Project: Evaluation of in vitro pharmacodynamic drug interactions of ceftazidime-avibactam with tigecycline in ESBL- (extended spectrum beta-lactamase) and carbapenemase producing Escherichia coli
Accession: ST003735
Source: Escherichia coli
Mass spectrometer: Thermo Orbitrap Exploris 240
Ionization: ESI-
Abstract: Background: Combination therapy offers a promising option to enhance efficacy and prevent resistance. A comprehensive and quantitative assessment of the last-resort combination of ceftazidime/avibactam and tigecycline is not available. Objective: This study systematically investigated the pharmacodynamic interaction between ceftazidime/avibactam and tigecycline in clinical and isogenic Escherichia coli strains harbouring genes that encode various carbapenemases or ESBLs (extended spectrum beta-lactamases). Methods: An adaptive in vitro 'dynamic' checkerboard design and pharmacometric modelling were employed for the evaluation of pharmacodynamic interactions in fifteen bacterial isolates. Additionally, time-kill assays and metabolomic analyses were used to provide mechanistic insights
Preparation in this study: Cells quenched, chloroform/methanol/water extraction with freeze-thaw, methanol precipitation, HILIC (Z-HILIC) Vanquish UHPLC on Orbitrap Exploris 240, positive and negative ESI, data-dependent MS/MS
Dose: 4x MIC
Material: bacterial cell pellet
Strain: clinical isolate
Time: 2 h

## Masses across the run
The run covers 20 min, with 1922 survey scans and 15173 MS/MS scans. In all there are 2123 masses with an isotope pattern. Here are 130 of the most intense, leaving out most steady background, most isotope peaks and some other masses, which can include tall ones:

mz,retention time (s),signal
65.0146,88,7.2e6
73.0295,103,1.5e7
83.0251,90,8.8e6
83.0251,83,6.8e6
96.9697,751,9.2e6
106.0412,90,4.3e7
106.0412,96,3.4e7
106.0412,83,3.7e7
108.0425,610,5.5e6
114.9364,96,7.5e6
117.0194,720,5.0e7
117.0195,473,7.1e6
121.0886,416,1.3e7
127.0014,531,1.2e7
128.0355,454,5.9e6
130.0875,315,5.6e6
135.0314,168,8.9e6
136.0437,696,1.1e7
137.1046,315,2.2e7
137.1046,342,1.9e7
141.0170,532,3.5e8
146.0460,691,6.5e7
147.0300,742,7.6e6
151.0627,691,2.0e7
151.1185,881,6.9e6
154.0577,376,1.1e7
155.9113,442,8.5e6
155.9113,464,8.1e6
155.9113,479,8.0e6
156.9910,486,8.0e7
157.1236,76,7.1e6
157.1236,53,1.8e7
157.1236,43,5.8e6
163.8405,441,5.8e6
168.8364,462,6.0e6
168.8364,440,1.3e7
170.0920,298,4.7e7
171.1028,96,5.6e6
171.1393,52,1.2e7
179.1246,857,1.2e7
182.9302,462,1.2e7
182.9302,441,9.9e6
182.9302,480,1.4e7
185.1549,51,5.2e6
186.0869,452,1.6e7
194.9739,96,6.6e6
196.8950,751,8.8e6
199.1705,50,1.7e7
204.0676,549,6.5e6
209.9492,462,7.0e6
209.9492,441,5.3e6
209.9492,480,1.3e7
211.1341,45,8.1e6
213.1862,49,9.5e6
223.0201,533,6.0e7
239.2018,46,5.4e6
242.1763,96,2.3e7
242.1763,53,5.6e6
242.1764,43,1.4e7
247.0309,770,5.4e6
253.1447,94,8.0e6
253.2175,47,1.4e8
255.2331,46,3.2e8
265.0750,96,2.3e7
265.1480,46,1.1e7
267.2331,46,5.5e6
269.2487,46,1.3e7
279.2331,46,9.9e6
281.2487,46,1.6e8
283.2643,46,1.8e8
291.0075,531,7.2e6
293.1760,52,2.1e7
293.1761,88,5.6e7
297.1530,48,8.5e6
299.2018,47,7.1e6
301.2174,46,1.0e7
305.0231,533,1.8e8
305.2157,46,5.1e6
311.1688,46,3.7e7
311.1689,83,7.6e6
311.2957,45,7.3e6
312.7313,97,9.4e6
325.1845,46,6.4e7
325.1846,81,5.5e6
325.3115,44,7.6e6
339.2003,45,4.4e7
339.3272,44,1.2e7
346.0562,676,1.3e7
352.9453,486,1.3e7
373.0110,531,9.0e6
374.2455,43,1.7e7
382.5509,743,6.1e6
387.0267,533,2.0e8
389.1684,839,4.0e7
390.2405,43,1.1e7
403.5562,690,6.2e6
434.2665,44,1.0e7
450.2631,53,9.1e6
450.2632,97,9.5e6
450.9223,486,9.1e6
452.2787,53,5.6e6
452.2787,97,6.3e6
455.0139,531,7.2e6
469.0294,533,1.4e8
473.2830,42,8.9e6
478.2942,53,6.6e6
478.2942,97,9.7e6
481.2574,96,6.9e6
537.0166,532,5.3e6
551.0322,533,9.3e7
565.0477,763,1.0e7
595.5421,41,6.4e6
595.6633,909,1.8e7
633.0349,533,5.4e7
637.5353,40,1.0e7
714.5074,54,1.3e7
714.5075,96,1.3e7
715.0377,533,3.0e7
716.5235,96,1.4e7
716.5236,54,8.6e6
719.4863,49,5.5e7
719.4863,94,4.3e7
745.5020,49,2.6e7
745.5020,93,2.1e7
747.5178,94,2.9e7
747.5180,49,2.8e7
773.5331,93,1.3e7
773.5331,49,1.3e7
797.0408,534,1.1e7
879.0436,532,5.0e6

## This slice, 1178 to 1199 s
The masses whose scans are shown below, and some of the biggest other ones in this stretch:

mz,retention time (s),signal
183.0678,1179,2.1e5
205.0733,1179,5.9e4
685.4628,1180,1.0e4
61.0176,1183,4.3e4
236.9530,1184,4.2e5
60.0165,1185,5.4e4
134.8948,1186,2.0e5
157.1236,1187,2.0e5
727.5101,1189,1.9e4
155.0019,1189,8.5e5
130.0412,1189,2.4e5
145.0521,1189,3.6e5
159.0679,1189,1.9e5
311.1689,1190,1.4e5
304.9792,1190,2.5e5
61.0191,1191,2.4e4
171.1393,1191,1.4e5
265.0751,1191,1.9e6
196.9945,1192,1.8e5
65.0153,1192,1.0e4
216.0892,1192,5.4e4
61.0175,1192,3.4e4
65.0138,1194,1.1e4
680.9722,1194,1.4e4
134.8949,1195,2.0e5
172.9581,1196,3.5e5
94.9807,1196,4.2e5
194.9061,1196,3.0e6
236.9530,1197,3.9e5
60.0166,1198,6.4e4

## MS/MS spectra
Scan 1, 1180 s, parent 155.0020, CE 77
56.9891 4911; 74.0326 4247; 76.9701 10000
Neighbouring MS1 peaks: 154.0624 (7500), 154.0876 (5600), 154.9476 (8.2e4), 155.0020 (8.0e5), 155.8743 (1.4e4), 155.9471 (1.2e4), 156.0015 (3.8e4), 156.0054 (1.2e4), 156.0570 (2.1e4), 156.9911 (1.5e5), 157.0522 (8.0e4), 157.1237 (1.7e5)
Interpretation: Best ion formula, uncertain: C3H7O5S-.
Chance of each structure for C3H8O5S [M-H]-:
- methyl 2,2-dihydroxyethanesulfonate, COS(=O)(=O)CC(O)O (12%)
- 2-hydroxypropan-2-yl hydrogen sulfate, CC(C)(O)OS(=O)(=O)O (3%)
- something else (85%)
Peak formulas, by exact mass:
- 76.9701 = CHO2S- (C2H6O3 lost)

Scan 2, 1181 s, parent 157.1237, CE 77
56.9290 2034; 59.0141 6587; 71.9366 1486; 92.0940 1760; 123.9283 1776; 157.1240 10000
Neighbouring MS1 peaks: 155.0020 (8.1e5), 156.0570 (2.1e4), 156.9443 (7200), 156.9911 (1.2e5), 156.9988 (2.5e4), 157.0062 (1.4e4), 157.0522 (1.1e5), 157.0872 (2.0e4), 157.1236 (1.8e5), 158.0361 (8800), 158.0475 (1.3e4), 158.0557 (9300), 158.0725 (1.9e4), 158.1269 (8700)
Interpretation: Likely formula C9H18O2 ([M-H]-, ion C9H17O2-). The spectrum may be mixed.

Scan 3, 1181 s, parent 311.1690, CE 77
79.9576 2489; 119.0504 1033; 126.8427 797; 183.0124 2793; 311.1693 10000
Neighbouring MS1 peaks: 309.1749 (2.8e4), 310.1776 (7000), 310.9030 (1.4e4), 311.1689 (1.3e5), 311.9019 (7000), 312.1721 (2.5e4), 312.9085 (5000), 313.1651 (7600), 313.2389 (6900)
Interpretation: Likely C11-LAS, CCCCCCC(CCCC)c1ccc(S(=O)(=O)O)cc1 or a close isomer (C17H28O3S, [M-H]-).
Chance of each structure for C17H28O3S [M-H]-:
- C11-LAS, CCCCCCC(CCCC)c1ccc(S(=O)(=O)O)cc1 (28%)
- 4-undecan-3-ylbenzenesulfonic acid, CCCCCCCCC(CC)c1ccc(S(=O)(=O)O)cc1 (11%)
- 4-undecan-2-ylbenzenesulfonic acid, CCCCCCCCCC(C)c1ccc(S(=O)(=O)O)cc1 (4%)
- something else (57%)
Peak formulas, by exact mass:
- 119.0504 = C8H7O- (C9H20O2S lost)
- 183.0124 = C8H7O3S- (C9H20 lost)
- 311.1693 = C17H27O3S- precursor

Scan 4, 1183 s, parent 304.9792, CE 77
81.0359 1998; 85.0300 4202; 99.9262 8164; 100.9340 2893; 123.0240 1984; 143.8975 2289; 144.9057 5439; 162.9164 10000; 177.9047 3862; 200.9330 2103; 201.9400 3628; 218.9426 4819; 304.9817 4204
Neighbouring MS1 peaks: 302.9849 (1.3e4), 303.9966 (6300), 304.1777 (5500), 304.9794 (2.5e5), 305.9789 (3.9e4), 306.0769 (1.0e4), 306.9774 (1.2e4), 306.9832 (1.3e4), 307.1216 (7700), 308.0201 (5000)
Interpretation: Reads as inorganic or metal-containing ion.

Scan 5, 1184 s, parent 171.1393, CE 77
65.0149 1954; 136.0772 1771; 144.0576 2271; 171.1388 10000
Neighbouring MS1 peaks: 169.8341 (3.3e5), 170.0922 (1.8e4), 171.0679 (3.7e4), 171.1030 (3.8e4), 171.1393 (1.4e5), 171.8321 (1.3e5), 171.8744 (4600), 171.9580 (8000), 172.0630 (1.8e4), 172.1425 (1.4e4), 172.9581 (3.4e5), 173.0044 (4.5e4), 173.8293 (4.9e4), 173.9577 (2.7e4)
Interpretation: Best ion formula, uncertain: C10H19O2-.

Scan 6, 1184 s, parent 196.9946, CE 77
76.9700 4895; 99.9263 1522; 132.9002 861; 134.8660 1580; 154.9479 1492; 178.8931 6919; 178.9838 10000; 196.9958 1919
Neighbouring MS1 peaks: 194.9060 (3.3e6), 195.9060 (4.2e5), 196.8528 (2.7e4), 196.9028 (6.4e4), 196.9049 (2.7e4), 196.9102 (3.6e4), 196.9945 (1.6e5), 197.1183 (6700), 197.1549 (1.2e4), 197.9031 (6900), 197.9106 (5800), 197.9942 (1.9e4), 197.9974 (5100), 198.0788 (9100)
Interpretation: Reads as inorganic or metal-containing ion. The spectrum may be mixed.

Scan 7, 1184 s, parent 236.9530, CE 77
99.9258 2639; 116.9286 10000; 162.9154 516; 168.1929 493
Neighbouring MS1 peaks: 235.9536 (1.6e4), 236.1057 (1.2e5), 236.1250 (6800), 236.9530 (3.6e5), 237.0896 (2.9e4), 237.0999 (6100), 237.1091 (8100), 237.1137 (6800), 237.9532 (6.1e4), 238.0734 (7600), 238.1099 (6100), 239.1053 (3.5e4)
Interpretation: Reads as metal adduct ion.

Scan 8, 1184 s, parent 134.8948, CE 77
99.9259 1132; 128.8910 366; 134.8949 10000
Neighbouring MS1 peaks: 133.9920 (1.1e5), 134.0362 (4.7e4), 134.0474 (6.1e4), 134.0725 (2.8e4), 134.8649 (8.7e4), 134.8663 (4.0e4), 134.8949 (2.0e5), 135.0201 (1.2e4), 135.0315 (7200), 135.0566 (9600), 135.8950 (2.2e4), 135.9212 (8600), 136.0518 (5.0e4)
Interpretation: Reads as inorganic or metal-containing ion. This scan alone may not settle the call.

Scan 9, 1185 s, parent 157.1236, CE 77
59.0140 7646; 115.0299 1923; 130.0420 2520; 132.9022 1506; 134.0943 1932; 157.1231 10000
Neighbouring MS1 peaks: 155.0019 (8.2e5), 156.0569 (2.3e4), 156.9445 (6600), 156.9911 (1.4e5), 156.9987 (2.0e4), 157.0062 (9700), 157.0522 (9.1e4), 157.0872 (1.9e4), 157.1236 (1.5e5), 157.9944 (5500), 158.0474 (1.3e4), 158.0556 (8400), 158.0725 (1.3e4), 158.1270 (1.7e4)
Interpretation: Likely formula C9H18O2 ([M-H]-, ion C9H17O2-). The spectrum may be mixed.

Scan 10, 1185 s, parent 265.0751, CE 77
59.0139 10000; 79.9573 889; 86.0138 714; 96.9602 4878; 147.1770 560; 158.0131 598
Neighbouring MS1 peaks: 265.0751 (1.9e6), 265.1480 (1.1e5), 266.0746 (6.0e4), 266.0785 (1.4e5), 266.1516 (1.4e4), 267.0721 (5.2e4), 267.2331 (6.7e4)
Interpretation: Likely formula C10H18O6S ([M-H]-, ion C10H17O6S-). This scan alone may not settle the call.
Peak formulas, by exact mass:
- 59.0139 = C2H3O2-
- 96.9602 = HO4S- (C10H16O2 lost)

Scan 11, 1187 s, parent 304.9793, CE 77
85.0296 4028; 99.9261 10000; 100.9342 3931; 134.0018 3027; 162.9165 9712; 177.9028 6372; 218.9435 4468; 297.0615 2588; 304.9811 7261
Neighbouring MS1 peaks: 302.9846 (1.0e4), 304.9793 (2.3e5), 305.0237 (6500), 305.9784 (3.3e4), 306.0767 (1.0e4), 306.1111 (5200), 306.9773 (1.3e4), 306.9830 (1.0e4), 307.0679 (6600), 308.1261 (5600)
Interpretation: Reads as inorganic or metal-containing ion.

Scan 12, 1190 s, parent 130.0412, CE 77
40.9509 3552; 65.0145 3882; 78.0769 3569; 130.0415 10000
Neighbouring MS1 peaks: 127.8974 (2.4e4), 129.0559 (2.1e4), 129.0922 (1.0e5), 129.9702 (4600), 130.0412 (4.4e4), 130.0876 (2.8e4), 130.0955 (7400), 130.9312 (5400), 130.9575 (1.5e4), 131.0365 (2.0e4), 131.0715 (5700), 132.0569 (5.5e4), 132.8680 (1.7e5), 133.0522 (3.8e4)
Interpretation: Likely formula C7H5N3 ([M-H]-, ion C7H4N3-).

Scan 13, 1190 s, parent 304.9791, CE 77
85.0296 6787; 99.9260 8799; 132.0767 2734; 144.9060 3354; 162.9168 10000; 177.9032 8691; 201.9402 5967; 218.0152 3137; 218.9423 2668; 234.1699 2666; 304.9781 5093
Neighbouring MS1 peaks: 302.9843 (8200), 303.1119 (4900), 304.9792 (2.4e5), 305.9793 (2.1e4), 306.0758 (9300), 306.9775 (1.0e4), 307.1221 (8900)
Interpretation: Reads as inorganic or metal-containing ion.

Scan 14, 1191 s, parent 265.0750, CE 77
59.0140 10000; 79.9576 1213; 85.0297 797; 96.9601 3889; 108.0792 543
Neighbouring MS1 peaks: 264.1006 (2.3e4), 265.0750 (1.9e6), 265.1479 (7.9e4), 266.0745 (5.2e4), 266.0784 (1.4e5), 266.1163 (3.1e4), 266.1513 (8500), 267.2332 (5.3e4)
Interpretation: Composition C10H17O6S-; not identified further. This scan alone may not settle the call.
Peak formulas, by exact mass:
- 59.0140 = C2H3O2-
- 85.0297 = C4H5O2- (C6H12O4S lost)
- 96.9601 = HO4S- (C10H16O2 lost)

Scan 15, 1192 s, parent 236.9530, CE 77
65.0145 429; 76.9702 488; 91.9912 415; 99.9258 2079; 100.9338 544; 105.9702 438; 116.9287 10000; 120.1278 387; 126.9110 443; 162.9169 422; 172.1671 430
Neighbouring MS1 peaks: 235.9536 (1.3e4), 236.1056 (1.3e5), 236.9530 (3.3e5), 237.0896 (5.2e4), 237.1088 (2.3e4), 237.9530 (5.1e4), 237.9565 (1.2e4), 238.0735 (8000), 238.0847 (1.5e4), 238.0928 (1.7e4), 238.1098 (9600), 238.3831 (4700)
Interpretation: Reads as inorganic or metal-containing ion. This scan alone may not settle the call.

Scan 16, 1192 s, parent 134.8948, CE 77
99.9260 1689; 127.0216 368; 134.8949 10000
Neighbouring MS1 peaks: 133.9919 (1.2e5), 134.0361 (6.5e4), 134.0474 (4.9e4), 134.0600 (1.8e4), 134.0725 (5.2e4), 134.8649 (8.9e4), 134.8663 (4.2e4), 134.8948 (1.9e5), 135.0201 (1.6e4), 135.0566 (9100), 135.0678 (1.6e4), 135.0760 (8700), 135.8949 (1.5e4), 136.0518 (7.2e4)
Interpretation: Reads as inorganic or metal-containing ion. This scan alone may not settle the call. The spectrum may be mixed.

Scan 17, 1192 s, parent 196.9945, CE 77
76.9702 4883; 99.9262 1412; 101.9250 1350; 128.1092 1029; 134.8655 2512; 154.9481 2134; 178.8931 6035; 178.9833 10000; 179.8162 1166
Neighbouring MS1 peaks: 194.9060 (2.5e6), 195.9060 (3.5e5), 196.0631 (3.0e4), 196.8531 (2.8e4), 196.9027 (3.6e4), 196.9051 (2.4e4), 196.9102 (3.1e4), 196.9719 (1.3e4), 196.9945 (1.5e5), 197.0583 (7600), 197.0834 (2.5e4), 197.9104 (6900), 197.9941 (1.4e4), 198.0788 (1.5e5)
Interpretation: Reads as inorganic or metal-containing ion. The spectrum may be mixed.

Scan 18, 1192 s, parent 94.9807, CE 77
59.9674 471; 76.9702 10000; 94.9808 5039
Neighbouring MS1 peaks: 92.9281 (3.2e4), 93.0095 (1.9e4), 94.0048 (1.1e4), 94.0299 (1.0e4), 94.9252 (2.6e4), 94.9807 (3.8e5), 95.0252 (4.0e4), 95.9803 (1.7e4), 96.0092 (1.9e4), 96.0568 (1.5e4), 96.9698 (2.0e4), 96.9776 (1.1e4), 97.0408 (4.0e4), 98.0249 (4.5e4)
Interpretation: Composition CH3O3S-; not identified further. This scan alone may not settle the call.
Chance of each structure for CH4O3S [M-H]-:
- Methanesulfonic acid, CS(=O)(=O)O (22%)
- C=S(=O)(O)O (5%)
- something else (73%)
Peak formulas, by exact mass:
- 76.9702 = CHO2S- (H2O lost)
- 94.9808 = CH3O3S- precursor

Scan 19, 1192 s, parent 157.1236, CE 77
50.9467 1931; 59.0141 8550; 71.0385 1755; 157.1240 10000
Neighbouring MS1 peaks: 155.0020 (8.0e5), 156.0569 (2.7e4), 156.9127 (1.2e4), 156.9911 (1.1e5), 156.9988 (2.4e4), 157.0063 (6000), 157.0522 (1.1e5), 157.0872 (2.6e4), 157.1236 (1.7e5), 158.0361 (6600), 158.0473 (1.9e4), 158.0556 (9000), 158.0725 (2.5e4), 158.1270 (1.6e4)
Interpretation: Likely formula C9H18O2 ([M-H]-, ion C9H17O2-). The spectrum may be mixed.
Chance of each structure for C9H18O2 [M-H]-:
- Heptyl acetate, CCCCCCCOC(C)=O (28%)
- something else (72%)
Peak formulas, by exact mass:
- 59.0141 = C2H3O2- (C7H14 lost)
- 157.1240 = C9H17O2- precursor

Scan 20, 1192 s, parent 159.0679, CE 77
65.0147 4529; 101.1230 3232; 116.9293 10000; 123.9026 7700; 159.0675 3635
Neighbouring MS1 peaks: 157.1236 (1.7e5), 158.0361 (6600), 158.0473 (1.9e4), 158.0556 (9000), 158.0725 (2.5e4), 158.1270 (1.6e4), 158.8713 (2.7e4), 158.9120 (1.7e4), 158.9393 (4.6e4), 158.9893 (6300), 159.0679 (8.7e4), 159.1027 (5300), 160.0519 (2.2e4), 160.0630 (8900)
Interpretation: Composition C8H7N4-; not identified further. This scan alone may not settle the call. Some main peaks are unassigned, so the spectrum may be mixed. The spectrum may be mixed.

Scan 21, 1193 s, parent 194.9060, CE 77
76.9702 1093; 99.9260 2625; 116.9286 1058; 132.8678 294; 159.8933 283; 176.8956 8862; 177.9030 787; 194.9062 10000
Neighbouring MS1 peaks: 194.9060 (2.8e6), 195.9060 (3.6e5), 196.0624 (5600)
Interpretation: Reads as inorganic or metal-containing ion.

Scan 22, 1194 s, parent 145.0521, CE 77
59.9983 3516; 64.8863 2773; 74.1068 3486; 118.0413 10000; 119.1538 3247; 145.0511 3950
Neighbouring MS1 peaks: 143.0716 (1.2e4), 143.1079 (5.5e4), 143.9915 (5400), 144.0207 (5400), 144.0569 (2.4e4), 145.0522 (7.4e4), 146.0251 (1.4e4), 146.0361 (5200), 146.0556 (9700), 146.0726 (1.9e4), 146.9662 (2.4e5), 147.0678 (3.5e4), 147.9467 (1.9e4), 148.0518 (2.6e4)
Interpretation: Likely formula C7H6N4 ([M-H]-, ion C7H5N4-).

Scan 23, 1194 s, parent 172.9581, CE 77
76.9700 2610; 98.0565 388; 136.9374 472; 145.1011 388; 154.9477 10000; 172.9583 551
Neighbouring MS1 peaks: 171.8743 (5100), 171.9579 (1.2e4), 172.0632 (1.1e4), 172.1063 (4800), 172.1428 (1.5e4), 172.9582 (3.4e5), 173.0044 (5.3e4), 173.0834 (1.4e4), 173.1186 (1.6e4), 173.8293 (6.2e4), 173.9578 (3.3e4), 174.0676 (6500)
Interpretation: Reads as inorganic or metal-containing ion. This scan alone may not settle the call.

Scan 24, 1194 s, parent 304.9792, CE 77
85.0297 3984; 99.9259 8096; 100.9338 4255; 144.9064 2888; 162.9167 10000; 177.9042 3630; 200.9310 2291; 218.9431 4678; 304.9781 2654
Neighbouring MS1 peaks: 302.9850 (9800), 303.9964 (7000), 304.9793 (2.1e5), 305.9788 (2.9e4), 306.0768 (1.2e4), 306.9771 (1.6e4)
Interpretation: Reads as inorganic or metal-containing ion.

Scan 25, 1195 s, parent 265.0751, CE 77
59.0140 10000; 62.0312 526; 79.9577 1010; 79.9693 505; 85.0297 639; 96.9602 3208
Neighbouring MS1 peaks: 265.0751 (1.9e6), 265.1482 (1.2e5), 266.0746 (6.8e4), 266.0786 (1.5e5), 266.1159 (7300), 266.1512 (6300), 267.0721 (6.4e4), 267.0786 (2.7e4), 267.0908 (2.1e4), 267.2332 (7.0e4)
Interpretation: Best ion formula, uncertain: C10H17O6S-. This scan alone may not settle the call.
Peak formulas, by exact mass:
- 59.0140 = C2H3O2-
- 85.0297 = C4H5O2- (C6H12O4S lost)
- 96.9602 = HO4S- (C10H16O2 lost)

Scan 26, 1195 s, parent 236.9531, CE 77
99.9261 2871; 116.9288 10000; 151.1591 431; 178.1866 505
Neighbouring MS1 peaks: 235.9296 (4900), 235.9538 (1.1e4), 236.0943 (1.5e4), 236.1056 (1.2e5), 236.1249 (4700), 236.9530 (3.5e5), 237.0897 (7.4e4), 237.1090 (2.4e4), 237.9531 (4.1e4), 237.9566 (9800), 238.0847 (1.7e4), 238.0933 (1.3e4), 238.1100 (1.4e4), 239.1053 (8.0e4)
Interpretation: Reads as inorganic or metal-containing ion.

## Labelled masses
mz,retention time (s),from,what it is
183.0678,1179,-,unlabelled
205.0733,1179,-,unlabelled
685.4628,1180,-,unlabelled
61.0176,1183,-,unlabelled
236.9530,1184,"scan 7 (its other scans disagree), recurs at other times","probably a metal adduct ion (perhaps background, or a peak's tail)"
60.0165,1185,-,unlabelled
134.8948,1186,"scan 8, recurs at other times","probably an inorganic or metal-containing ion (perhaps background, or a peak's tail)"
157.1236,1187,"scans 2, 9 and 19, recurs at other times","probably C9H18O2 [M-H]- (the spectrum may be mixed) (perhaps background, or a peak's tail)"
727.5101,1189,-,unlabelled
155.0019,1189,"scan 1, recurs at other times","tentatively C3H7O5S- (perhaps background, or a peak's tail)"
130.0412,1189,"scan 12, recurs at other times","probably C7H5N3 [M-H]- (perhaps background, or a peak's tail)"
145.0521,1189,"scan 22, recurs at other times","probably C7H6N4 [M-H]- (perhaps background, or a peak's tail)"
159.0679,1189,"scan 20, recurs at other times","probably C8H7N4- (the spectrum may be mixed) (perhaps background, or a peak's tail)"
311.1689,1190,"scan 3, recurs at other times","likely C11-LAS or an isomer, C17H28O3S [M-H]-, usually a lab contaminant (perhaps background, or a peak's tail)"
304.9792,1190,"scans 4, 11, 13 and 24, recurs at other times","probably an inorganic or metal-containing ion (perhaps background, or a peak's tail)"
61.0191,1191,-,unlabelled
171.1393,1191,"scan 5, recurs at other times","tentatively C10H19O2- (perhaps background, or a peak's tail)"
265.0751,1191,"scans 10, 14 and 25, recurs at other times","probably C10H18O6S [M-H]- (perhaps background, or a peak's tail)"
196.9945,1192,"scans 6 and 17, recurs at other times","probably an inorganic or metal-containing ion (perhaps background, or a peak's tail)"
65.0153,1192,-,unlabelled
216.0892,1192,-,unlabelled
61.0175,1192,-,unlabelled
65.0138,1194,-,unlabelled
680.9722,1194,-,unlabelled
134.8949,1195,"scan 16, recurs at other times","probably an inorganic or metal-containing ion (perhaps background, or a peak's tail)"
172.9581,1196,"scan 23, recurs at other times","probably an inorganic or metal-containing ion (perhaps background, or a peak's tail)"
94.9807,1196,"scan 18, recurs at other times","probably CH3O3S- (perhaps background, or a peak's tail)"
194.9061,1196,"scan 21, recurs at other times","probably an inorganic or metal-containing ion (perhaps background, or a peak's tail)"
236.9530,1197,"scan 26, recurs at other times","probably an inorganic or metal-containing ion (perhaps background, or a peak's tail)"
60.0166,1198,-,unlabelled